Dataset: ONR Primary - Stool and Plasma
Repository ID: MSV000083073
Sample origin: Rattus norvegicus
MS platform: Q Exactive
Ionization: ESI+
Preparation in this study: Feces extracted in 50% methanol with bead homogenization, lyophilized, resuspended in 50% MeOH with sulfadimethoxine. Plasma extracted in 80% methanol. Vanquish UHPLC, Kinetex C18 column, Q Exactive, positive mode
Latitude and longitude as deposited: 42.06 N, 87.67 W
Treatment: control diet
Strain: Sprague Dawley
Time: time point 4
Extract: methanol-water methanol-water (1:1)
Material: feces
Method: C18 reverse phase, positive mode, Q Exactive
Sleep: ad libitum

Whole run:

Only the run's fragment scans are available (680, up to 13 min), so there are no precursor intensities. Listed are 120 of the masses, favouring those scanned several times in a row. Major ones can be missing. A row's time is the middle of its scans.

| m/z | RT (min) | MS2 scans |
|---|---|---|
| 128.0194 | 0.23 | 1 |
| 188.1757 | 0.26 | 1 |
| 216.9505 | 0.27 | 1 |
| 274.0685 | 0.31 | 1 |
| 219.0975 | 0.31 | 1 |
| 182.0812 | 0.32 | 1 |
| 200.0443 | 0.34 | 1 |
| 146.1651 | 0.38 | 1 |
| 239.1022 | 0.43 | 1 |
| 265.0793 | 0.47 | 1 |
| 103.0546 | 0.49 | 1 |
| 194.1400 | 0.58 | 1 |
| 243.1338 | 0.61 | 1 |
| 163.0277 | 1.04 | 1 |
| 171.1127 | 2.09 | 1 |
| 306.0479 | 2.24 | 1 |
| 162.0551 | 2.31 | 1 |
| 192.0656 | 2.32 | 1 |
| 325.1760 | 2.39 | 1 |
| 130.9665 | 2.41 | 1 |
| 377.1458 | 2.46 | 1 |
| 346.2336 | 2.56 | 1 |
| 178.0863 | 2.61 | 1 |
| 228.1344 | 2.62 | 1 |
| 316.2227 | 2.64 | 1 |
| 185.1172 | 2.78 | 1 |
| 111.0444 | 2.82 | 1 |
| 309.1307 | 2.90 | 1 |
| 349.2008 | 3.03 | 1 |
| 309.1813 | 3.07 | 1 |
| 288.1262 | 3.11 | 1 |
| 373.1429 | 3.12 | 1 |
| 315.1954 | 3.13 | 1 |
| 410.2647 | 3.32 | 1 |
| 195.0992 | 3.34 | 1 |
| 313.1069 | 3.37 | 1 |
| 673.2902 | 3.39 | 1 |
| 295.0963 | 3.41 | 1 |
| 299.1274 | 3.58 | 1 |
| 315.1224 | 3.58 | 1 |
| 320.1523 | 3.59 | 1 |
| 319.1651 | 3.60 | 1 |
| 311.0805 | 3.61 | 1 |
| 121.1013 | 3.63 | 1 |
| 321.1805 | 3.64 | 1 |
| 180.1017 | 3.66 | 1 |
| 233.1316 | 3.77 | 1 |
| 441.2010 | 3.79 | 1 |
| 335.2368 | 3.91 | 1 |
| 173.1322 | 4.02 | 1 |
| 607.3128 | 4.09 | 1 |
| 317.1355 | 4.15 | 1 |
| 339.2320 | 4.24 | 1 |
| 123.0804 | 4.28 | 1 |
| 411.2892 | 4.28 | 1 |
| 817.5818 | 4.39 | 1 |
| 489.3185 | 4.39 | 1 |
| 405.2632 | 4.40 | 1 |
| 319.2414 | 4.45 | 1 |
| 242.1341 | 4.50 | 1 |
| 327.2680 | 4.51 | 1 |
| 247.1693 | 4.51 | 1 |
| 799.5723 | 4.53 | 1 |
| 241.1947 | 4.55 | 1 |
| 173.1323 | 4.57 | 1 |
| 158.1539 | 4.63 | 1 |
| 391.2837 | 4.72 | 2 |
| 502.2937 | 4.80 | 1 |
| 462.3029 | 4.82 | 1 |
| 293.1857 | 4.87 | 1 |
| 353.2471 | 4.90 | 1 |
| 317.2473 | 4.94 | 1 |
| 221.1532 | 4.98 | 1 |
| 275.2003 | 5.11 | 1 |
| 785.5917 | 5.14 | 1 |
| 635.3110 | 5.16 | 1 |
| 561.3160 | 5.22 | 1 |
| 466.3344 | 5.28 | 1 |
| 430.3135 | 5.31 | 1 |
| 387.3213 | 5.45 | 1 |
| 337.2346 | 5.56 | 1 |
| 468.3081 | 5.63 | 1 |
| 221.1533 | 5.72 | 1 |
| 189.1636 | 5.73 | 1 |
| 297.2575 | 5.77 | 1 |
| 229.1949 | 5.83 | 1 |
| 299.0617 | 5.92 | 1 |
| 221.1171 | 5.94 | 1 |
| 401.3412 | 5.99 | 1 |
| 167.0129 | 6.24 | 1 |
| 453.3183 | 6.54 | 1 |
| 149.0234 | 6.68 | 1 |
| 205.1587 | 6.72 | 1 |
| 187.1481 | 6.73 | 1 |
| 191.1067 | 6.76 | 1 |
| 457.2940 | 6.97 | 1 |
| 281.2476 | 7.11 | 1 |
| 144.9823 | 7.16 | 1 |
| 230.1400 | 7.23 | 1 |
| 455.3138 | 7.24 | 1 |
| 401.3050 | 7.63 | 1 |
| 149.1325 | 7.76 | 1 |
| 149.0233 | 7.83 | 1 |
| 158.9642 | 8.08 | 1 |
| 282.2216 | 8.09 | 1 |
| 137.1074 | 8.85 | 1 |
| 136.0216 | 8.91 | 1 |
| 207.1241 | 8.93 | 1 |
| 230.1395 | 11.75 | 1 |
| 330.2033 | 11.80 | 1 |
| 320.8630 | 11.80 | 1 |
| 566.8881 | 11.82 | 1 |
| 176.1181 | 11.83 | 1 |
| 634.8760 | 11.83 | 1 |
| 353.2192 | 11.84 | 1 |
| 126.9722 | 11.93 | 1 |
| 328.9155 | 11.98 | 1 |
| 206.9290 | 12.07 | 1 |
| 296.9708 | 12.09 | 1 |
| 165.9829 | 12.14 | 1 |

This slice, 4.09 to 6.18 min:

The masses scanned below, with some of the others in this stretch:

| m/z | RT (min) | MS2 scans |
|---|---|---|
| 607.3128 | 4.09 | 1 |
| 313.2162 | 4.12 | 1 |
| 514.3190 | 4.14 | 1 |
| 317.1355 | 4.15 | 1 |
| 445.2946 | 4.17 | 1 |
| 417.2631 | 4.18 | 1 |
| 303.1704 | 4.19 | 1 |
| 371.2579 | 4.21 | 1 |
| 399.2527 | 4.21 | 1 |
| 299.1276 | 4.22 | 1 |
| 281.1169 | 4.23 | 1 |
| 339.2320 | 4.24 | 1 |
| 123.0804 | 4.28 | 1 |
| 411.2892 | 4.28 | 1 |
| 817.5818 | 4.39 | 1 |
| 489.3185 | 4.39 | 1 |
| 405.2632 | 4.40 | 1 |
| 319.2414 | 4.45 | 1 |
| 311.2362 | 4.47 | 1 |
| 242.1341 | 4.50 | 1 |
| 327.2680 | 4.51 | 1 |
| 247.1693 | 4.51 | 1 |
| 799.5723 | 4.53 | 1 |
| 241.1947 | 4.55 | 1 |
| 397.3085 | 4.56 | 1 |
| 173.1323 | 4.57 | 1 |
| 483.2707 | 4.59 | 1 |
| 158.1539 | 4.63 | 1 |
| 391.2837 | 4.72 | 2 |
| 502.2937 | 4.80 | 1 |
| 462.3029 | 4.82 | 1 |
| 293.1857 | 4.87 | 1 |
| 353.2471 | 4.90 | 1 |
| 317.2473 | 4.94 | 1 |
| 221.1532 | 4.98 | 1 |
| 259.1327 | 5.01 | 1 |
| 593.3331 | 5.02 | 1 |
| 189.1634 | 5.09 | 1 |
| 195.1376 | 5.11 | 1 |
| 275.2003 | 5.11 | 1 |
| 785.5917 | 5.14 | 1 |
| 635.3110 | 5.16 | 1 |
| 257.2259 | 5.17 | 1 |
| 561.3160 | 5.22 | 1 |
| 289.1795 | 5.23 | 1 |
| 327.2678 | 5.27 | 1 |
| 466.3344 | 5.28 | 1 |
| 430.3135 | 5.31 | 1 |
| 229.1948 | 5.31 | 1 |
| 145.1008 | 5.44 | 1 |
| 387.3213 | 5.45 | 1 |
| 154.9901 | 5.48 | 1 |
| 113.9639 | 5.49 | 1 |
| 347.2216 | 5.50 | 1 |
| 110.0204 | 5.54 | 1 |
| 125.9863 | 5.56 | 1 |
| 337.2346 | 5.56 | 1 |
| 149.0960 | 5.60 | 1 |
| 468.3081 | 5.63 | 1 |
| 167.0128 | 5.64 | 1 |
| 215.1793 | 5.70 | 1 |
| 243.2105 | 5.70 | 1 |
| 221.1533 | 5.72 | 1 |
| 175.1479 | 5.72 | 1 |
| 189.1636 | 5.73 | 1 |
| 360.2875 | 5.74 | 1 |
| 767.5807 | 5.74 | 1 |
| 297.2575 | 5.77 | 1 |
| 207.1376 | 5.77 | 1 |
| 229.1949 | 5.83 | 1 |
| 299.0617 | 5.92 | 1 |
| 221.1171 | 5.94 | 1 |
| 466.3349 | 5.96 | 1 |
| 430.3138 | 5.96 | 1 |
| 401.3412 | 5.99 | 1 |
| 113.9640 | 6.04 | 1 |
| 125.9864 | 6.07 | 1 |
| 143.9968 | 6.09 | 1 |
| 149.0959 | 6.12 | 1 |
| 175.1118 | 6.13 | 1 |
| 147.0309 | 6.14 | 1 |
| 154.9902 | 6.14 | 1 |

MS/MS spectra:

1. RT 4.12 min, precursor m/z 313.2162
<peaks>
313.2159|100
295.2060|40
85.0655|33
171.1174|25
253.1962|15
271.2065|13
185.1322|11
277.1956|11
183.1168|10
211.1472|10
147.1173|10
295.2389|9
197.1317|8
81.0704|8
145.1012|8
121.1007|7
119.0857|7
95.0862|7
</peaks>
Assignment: Composition C21H29O2+; not identified further. Class: Steroids and steroid derivatives.
Annotated peaks: 81.0704 = C6H9+; 85.0655 = C5H9O+; 95.0862 = C7H11+; 119.0857 = C9H11+; 121.1007 = C9H13+; 145.1012 = C11H13+; 147.1173 = C11H15+; 171.1174 = C13H15+; 183.1168 = C14H15+; 185.1322 = C14H17+; 253.1962 = C19H25+ loss of C2H4O2; 271.2065 = C19H27O+ loss of C2H2O; 277.1956 = C21H25+ loss of 2 H2O; 295.2060 = C21H27O+ loss of H2O; 313.2159 = C21H29O2+ precursor

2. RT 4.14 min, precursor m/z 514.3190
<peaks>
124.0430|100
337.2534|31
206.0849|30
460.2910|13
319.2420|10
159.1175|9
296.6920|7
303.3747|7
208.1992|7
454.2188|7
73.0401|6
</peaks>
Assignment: Likely formula C27H47NO6S ([M+H]+, ion C27H48NO6S+).
Ranked candidates for C27H47NO6S [M+H]+: 0.17 CC(CCC(=O)NCCS(C)(=O)=O)C1CCC2C3C(O)CC4CC(O)CCC4(C)C3CC(O)C12C; 0.04 CC(CCC(=O)NCCS(C)(=O)=O)C1CCC2C3C(O)C(O)C4CC(O)CCC4(C)C3CCC12C (in silico); 0.79 none of these
Annotated peaks: 124.0430 = C3H10NO2S+; 159.1175 = C12H15+; 206.0849 = C8H16NO3S+; 319.2420 = C24H31+; 337.2534 = C24H33O+

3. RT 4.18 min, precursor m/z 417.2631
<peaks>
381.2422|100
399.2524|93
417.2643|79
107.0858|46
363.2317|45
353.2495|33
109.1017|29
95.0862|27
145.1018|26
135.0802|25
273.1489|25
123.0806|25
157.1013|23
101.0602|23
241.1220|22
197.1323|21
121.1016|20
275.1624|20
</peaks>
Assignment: Composition C25H37O5+; not identified further. Class: Prenol lipids.
Annotated peaks: 95.0862 = C7H11+; 101.0602 = C5H9O2+; 107.0858 = C8H11+; 109.1017 = C8H13+; 121.1016 = C9H13+; 123.0806 = C8H11O+; 135.0802 = C9H11O+; 145.1018 = C11H13+; 157.1013 = C12H13+; 197.1323 = C15H17+; 241.1220 = C16H17O2+; 273.1489 = C17H21O3+; 353.2495 = C24H33O2+ loss of CH2O2 + H2O; 363.2317 = C25H31O2+ loss of 3 H2O; 381.2422 = C25H33O3+ loss of 2 H2O; 399.2524 = C25H35O4+ loss of H2O; 417.2643 = C25H37O5+ precursor

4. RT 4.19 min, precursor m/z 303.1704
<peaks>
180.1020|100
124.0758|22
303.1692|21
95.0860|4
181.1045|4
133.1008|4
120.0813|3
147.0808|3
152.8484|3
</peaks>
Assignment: Tentative composition C17H23N2O3+.
Annotated peaks: 124.0758 = C7H10NO+; 180.1020 = C10H14NO2+; 303.1692 = C17H23N2O3+ precursor

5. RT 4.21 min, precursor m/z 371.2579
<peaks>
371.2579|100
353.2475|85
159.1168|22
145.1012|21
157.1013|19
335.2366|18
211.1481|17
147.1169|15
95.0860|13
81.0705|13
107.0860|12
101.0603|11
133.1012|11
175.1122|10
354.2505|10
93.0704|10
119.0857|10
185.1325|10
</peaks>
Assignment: Composition C24H35O3+; not identified further. Class: Steroids and steroid derivatives.
Annotated peaks: 81.0705 = C6H9+; 93.0704 = C7H9+; 95.0860 = C7H11+; 101.0603 = C5H9O2+; 107.0860 = C8H11+; 119.0857 = C9H11+; 133.1012 = C10H13+; 145.1012 = C11H13+; 147.1169 = C11H15+; 157.1013 = C12H13+; 159.1168 = C12H15+; 175.1122 = C12H15O+; 185.1325 = C14H17+; 211.1481 = C16H19+; 335.2366 = C24H31O+ loss of 2 H2O; 353.2475 = C24H33O2+ loss of H2O; 371.2579 = C24H35O3+ precursor

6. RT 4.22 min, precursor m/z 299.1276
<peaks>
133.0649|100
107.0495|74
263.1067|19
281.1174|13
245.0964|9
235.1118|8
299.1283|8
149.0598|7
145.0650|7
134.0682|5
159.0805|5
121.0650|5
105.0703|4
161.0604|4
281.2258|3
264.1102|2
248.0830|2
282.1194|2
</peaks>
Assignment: Enterolactone, C18H18O4, [M+H]+, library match (level 2). SMILES O=C1OCC(Cc2cccc(O)c2)C1Cc1cccc(O)c1.
Annotated peaks: 105.0703 = C8H9+; 107.0495 = C7H7O+ (piece *Cc1cccc(O)c1); 121.0650 = C8H9O+; 133.0649 = C9H9O+; 145.0650 = C10H9O+; 149.0598 = C9H9O2+; 159.0805 = C11H11O+; 161.0604 = C10H9O2+; 235.1118 = C17H15O+ loss of CH2O2 + H2O; 245.0964 = C18H13O+ loss of 3 H2O; 263.1067 = C18H15O2+ loss of 2 H2O; 281.1174 = C18H17O3+ loss of H2O; 299.1283 = C18H19O4+ precursor

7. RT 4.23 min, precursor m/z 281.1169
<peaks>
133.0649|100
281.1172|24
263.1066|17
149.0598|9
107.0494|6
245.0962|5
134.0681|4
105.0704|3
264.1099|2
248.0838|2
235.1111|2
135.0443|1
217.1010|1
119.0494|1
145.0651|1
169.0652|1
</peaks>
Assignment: Appears at about the same time as scan 6, and the two masses fit one molecule, C18H18O4, as [M+H]+ there and [M+H-H2O]+ here. The ion is then C18H17O3+.
Annotated peaks: 107.0494 = C7H7O+; 133.0649 = C9H9O+; 149.0598 = C9H9O2+; 245.0962 = C18H13O+ loss of 2 H2O; 263.1066 = C18H15O2+ loss of H2O; 281.1172 = C18H17O3+ precursor

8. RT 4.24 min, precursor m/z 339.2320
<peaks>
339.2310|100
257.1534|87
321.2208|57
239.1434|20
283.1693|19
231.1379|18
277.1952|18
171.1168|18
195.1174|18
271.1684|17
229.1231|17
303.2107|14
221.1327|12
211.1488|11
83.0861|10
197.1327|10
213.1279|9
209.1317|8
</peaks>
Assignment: Tentative composition C23H31O2+.
Annotated peaks: 83.0861 = C6H11+; 171.1168 = C13H15+; 195.1174 = C15H15+; 197.1327 = C15H17+; 211.1488 = C16H19+; 213.1279 = C15H17O+; 221.1327 = C17H17+; 229.1231 = C15H17O2+; 231.1379 = C15H19O2+; 239.1434 = C17H19O+; 257.1534 = C17H21O2+ loss of C6H10; 277.1952 = C21H25+ loss of C2H6O2; 283.1693 = C19H23O2+ loss of C4H8; 303.2107 = C23H27+ loss of 2 H2O; 321.2208 = C23H29O+ loss of H2O; 339.2310 = C23H31O2+ precursor

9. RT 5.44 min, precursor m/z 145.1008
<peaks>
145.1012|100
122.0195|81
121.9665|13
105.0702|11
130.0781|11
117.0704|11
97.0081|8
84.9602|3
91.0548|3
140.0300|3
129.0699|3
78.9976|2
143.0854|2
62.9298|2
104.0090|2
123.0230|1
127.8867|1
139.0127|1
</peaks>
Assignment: Composition C11H13+; not identified further.

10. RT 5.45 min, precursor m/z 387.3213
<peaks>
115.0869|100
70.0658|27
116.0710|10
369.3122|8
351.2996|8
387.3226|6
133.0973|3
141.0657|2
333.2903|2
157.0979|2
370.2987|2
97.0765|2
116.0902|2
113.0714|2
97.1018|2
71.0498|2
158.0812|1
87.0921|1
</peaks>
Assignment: [M+H]+ of C21H42N2O4; a weak lead is 3-hydroxyhexadecanoyl ornithine, CCCCCCCCCCCCCC(O)CC(=O)NC(CCCN)C(=O)O or something close to it. Class: Carboxylic acids and derivatives.
Annotated peaks: 70.0658 = C4H8N+; 115.0869 = C5H11N2O+; 116.0710 = C5H10NO2+; 369.3122 = C21H41N2O3+ loss of H2O; 387.3226 = C21H43N2O4+ precursor

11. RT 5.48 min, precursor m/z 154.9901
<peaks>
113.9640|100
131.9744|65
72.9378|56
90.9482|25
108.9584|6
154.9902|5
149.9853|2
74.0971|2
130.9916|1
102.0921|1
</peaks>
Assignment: Reads as inorganic or metal-containing ion.

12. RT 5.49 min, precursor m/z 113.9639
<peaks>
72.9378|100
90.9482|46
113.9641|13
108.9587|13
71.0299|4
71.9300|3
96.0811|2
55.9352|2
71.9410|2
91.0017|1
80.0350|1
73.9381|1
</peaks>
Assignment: Reads as iron adduct ion (FeC2H4NO+).

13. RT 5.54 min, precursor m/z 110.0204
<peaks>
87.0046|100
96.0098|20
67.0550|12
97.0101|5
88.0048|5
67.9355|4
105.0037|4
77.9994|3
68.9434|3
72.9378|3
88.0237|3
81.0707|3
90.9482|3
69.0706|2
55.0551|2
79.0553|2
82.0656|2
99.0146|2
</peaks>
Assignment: Reads as inorganic or metal-containing ion. A better scan would help confirm this.

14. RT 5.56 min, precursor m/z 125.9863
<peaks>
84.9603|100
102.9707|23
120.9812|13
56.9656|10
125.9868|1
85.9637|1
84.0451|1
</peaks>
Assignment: Reads as calcium adduct ion (CaC3H4NO2+).

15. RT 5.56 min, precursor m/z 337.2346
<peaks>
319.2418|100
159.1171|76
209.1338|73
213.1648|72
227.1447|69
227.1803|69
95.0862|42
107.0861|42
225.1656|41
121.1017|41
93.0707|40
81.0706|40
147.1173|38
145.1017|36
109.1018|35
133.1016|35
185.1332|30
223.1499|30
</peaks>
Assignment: Tentative composition C20H33O4+.
Annotated peaks: 81.0706 = C6H9+; 93.0707 = C7H9+; 95.0862 = C7H11+; 107.0861 = C8H11+; 109.1018 = C8H13+; 121.1017 = C9H13+; 133.1016 = C10H13+; 145.1017 = C11H13+; 147.1173 = C11H15+; 159.1171 = C12H15+; 185.1332 = C14H17+; 227.1803 = C17H23+

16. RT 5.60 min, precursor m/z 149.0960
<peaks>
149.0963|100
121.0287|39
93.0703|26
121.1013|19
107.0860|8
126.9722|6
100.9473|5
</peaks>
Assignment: Composition C10H13O+; not identified further.
Ranked candidates for C10H14O2 [M+H-H2O]+: 0.27 Perillic acid, C=C(C)C1CC=C(C(=O)O)CC1; 0.73 none of these
Annotated peaks: 93.0703 = C7H9+ loss of C3H4O; 107.0860 = C8H11+ loss of C2H2O; 121.1013 = C9H13+ loss of CO; 149.0963 = C10H13O+ precursor

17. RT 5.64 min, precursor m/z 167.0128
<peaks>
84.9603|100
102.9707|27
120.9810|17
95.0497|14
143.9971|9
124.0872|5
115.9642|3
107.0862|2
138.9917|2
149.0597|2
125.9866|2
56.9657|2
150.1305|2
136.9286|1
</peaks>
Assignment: Reads as inorganic or metal-containing ion.

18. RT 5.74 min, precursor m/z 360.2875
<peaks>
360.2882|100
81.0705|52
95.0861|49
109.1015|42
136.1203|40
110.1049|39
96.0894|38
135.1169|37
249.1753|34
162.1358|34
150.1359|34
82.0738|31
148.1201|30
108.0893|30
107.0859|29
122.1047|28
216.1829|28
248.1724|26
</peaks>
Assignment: Fragments with one fitting formula: 135.1169 C10H15+, 109.1015 C8H13+, 107.0859 C8H11+, 95.0861 C7H11+, 81.0705 C6H9+.

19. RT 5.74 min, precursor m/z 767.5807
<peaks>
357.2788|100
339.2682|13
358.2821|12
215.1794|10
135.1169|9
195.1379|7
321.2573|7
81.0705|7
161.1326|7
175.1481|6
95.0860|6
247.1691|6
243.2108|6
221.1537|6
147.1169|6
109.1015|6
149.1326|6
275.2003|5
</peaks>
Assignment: [M+H]+ of C48H78O7; a weak lead is CC(CCC(=O)OC1CCC2(C)C(CCC3C2CC(O)C2(C)C(C(C)CCC(=O)O)CCC32)C1)C1CCC2C3CCC4CC(O)CCC4(C)C3CC(O)C12C or something close to it. Class: Steroids and steroid derivatives.
Annotated peaks: 81.0705 = C6H9+; 95.0860 = C7H11+; 109.1015 = C8H13+; 135.1169 = C10H15+; 147.1169 = C11H15+; 149.1326 = C11H17+; 161.1326 = C12H17+; 175.1481 = C13H19+; 195.1379 = C12H19O2+; 215.1794 = C16H23+; 221.1537 = C14H21O2+; 243.2108 = C18H27+; 247.1691 = C16H23O2+; 275.2003 = C18H27O2+; 321.2573 = C24H33+; 339.2682 = C24H35O+; 357.2788 = C24H37O2+

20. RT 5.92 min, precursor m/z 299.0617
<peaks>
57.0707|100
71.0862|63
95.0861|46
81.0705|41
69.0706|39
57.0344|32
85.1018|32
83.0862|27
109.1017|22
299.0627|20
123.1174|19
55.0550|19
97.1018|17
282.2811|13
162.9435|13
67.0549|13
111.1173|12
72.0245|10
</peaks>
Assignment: Reads as metal adduct ion. A better scan would help confirm this.

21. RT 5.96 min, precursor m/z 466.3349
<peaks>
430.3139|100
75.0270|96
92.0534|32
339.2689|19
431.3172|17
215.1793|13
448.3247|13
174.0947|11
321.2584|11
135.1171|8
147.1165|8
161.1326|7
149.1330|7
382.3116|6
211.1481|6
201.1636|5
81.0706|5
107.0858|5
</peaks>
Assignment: [M+H]+ of C27H47NO3S; a weak lead is CSCCNC(=O)CCC(C)C1CCC2C3CCC4CC(O)CCC4(C)C3CC(O)C12C or something close to it.
Ranked candidates for C27H47NO3S [M+H]+: 0.25 CSCCNC(=O)CCC(C)C1CCC2C3CCC4CC(O)CCC4(C)C3CC(O)C12C; 0.19 CSCCNC(=O)CCC(C)C1CCC2C3C(O)CC4CC(O)CCC4(C)C3CCC12C; 0.56 none of these
Annotated peaks: 75.0270 = C3H7S+; 81.0706 = C6H9+; 92.0534 = C3H10NS+; 107.0858 = C8H11+; 135.1171 = C10H15+; 147.1165 = C11H15+; 149.1330 = C11H17+; 161.1326 = C12H17+; 174.0947 = C8H16NOS+; 201.1636 = C15H21+; 211.1481 = C16H19+; 215.1793 = C16H23+; 321.2584 = C24H33+; 339.2689 = C24H35O+; 382.3116 = C26H40NO+; 430.3139 = C27H44NOS+ loss of 2 H2O; 448.3247 = C27H46NO2S+ loss of H2O

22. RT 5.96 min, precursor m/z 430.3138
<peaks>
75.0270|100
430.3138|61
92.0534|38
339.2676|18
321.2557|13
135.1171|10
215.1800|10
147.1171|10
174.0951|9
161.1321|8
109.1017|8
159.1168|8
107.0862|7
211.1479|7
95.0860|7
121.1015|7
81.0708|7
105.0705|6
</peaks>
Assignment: Appears at about the same time as scan 21, and together they fit one molecule, C27H47NO3S, as [M+H]+ there and [M+H-2H2O]+ here. So this ion is probably C27H44NOS+.
Ranked candidates for C27H47NO3S [M+H-2H2O]+: 0.24 CSCCNC(=O)CCC(C)C1CCC2C3C(O)CC4CC(O)CCC4(C)C3CCC12C; 0.11 CSCCNC(=O)CCC(C)C1CCC2C3CC(O)C4CC(O)CCC4(C)C3CCC12C (in silico); 0.04 CSCCNC(=O)CCC(C)C1CCC2C3CCC4CC(O)CCC4(C)C3CC(O)C12C; 0.61 none of these
Annotated peaks: 75.0270 = C3H7S+; 81.0708 = C6H9+; 92.0534 = C3H10NS+; 95.0860 = C7H11+; 105.0705 = C8H9+; 107.0862 = C8H11+; 109.1017 = C8H13+; 121.1015 = C9H13+; 135.1171 = C10H15+; 147.1171 = C11H15+; 159.1168 = C12H15+; 161.1321 = C12H17+; 174.0951 = C8H16NOS+; 211.1479 = C16H19+; 215.1800 = C16H23+; 430.3138 = C27H44NOS+ precursor

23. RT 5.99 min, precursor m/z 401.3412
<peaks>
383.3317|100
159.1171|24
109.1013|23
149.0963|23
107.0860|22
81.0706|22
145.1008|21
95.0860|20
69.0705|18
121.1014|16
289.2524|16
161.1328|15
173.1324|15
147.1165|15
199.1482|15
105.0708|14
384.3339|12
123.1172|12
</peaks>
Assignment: Composition C27H45O2+; not identified further.
Annotated peaks: 69.0705 = C5H9+; 81.0706 = C6H9+; 95.0860 = C7H11+; 105.0708 = C8H9+; 107.0860 = C8H11+; 109.1013 = C8H13+; 121.1014 = C9H13+; 123.1172 = C9H15+; 145.1008 = C11H13+; 147.1165 = C11H15+; 149.0963 = C10H13O+; 159.1171 = C12H15+; 161.1328 = C12H17+; 173.1324 = C13H17+; 199.1482 = C15H19+; 289.2524 = C20H33O+; 383.3317 = C27H43O+ loss of H2O

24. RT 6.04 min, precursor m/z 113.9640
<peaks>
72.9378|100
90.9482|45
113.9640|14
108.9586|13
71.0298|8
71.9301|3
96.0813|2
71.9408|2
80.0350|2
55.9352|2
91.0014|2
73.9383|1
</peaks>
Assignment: Reads as iron adduct ion (FeC2H4NO+).

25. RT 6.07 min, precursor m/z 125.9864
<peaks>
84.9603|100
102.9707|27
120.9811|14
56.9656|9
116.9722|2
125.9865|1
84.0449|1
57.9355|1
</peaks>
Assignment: Reads as calcium adduct ion (CaC3H4NO2+).

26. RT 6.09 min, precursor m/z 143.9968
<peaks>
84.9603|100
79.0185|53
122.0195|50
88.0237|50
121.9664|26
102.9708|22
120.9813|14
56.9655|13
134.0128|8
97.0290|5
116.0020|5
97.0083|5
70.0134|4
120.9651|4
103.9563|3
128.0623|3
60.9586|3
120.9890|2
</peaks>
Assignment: Fragments with one fitting formula: 97.0290 C5H5O2+, 79.0185 C5H3O+.

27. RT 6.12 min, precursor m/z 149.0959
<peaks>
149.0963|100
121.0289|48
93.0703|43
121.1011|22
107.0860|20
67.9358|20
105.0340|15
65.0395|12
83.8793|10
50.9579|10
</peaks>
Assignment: Composition C10H13O+; not identified further.
Annotated peaks: 65.0395 = C5H5+ loss of C5H8O; 93.0703 = C7H9+ loss of C3H4O; 105.0340 = C7H5O+ loss of C3H8; 107.0860 = C8H11+ loss of C2H2O; 121.1011 = C9H13+ loss of CO; 149.0963 = C10H13O+ precursor

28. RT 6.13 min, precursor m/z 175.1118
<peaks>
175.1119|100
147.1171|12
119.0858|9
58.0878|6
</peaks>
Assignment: Likely formula C12H14O ([M+H]+, ion C12H15O+).
Ranked candidates: 0.27 7,8-dimethyl-3,4-dihydro-1H-naphthalen-2-one, Cc1ccc2c(c1C)CC(=O)CC2 as [M+H]+; 0.12 1,2,3,5,6,7-hexahydro-s-indacen-4-ol, Oc1c2c(cc3c1CCC3)CCC2 as [M+H]+; 0.10 5,6-dimethyl-3,4-dihydro-1H-naphthalen-2-one, Cc1ccc2c(c1C)CCC(=O)C2 as [M+H]+; 0.05 ibufenac, CC(C)Cc1ccc(CC(=O)O)cc1 as [M+H-H2O]+; 0.46 none of these
Annotated peaks: 119.0858 = C9H11+ loss of C3H4O; 147.1171 = C11H15+ loss of CO; 175.1119 = C12H15O+ precursor

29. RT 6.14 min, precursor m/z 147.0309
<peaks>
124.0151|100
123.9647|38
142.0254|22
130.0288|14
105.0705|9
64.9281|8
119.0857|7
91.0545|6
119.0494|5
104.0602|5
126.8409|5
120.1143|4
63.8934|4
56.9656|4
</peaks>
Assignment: Unassigned.

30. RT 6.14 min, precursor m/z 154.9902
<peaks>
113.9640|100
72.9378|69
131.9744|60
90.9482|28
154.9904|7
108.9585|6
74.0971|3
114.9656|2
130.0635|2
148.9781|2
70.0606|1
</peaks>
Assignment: Reads as inorganic or metal-containing ion.

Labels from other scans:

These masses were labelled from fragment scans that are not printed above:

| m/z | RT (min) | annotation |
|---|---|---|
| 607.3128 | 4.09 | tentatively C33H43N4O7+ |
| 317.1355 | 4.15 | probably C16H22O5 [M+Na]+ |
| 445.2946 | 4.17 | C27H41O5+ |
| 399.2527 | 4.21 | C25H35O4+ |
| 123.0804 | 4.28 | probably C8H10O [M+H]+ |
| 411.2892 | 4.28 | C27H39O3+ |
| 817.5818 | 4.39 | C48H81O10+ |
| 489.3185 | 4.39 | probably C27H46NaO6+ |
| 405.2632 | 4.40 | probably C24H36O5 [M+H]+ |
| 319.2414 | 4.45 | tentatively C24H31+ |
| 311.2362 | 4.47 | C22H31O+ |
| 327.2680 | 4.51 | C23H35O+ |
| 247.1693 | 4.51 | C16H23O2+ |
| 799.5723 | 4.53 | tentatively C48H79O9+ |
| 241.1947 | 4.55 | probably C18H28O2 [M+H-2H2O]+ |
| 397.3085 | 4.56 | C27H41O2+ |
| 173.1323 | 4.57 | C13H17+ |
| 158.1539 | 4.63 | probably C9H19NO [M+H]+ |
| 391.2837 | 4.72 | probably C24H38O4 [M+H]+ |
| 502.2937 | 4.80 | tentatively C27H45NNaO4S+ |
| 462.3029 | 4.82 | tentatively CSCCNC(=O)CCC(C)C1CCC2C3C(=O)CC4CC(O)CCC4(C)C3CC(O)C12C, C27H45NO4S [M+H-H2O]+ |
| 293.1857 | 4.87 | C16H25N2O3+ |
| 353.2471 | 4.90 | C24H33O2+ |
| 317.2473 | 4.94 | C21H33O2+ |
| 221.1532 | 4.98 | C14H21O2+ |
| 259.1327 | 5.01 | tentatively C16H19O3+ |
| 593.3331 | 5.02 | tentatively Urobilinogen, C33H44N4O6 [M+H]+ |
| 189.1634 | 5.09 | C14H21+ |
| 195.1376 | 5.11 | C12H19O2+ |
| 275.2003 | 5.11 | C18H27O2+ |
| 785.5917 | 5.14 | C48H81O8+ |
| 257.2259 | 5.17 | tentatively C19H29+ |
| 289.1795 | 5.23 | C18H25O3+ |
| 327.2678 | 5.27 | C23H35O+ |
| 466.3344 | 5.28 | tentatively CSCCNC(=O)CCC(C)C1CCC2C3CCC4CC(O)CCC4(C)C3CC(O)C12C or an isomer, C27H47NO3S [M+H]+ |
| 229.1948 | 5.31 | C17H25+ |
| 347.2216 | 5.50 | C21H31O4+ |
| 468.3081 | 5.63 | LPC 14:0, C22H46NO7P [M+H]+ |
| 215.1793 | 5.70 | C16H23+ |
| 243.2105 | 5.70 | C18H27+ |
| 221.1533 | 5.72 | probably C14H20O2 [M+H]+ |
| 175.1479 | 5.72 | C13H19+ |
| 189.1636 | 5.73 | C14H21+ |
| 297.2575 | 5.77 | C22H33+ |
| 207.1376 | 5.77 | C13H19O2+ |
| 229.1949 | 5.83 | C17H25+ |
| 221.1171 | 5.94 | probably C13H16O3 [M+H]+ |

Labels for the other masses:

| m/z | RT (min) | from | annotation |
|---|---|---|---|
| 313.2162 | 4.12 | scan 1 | C21H29O2+ |
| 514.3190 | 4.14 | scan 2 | probably C27H47NO6S [M+H]+ |
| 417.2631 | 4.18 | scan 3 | C25H37O5+ |
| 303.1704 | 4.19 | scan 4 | tentatively C17H23N2O3+ |
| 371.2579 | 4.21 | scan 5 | C24H35O3+ |
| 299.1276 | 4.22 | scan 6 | putatively Enterolactone, C18H18O4 [M+H]+ |
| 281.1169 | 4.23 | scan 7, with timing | probably [M+H-H2O]+ of the molecule that gives 299.1276 (putatively Enterolactone) |
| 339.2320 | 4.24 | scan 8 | tentatively C23H31O2+ |
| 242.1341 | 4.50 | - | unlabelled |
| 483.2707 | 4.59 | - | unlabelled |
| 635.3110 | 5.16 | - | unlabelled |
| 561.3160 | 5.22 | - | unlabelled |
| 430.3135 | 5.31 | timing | probably [M+H-2H2O]+ of the molecule that gives 466.3344 (C27H47NO3S) |
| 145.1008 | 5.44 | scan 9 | probably C11H13+ |
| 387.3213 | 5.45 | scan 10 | tentatively 3-hydroxyhexadecanoyl ornithine or an isomer, C21H42N2O4 [M+H]+ |
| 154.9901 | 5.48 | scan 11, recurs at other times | probably an inorganic or metal-containing ion (perhaps background, or a peak's tail) |
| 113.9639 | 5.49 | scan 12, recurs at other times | probably an iron adduct ion (perhaps background, or a peak's tail) |
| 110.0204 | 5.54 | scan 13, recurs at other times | probably an inorganic or metal-containing ion (perhaps background, or a peak's tail) |
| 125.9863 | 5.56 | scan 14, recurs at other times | probably a calcium adduct ion (perhaps background, or a peak's tail) |
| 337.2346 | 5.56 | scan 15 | tentatively C20H33O4+ |
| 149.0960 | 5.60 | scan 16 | C10H13O+ |
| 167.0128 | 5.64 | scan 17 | probably an inorganic or metal-containing ion |
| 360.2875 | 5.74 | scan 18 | unlabelled |
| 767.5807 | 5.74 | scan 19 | tentatively CC(CCC(=O)OC1CCC2(C)C(CCC3C2CC(O)C2(C)C(C(C)CCC(=O)O)CCC32)C1)C1CCC2C3CCC4CC(O)CCC4(C)C3CC(O)C12C or an isomer, C48H78O7 [M+H]+ |
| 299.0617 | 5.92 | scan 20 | probably a metal adduct ion |
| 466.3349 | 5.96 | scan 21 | tentatively CSCCNC(=O)CCC(C)C1CCC2C3CCC4CC(O)CCC4(C)C3CC(O)C12C or an isomer, C27H47NO3S [M+H]+ |
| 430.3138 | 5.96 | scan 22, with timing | probably [M+H-2H2O]+ of the molecule that gives 466.3349 (C27H47NO3S) |
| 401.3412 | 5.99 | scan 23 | C27H45O2+ |
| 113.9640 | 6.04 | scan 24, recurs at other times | probably an iron adduct ion (perhaps background, or a peak's tail) |
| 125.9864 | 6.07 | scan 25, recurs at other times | probably a calcium adduct ion (perhaps background, or a peak's tail) |
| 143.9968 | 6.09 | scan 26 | unlabelled |
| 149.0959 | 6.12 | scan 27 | C10H13O+ |
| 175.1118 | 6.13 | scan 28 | probably C12H14O [M+H]+ |
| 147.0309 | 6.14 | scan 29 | unlabelled |
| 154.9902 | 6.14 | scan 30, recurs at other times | probably an inorganic or metal-containing ion (perhaps background, or a peak's tail) |

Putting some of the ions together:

- At 4.22 min, 2 masses probably come from one molecule, putatively Enterolactone (C18H18O4): 299.1276 [M+H]+ and 281.1169 [M+H-H2O]+.
- At 5.28 min, 2 masses probably come from one molecule, tentatively CSCCNC(=O)CCC(C)C1CCC2C3CCC4CC(O)CCC4(C)C3CC(O)C12C or an isomer (C27H47NO3S): 466.3344 [M+H]+ and 430.3135 [M+H-2H2O]+.
- At 5.96 min, 2 masses probably come from one molecule, tentatively CSCCNC(=O)CCC(C)C1CCC2C3CCC4CC(O)CCC4(C)C3CC(O)C12C or an isomer (C27H47NO3S): 466.3349 [M+H]+ and 430.3138 [M+H-2H2O]+.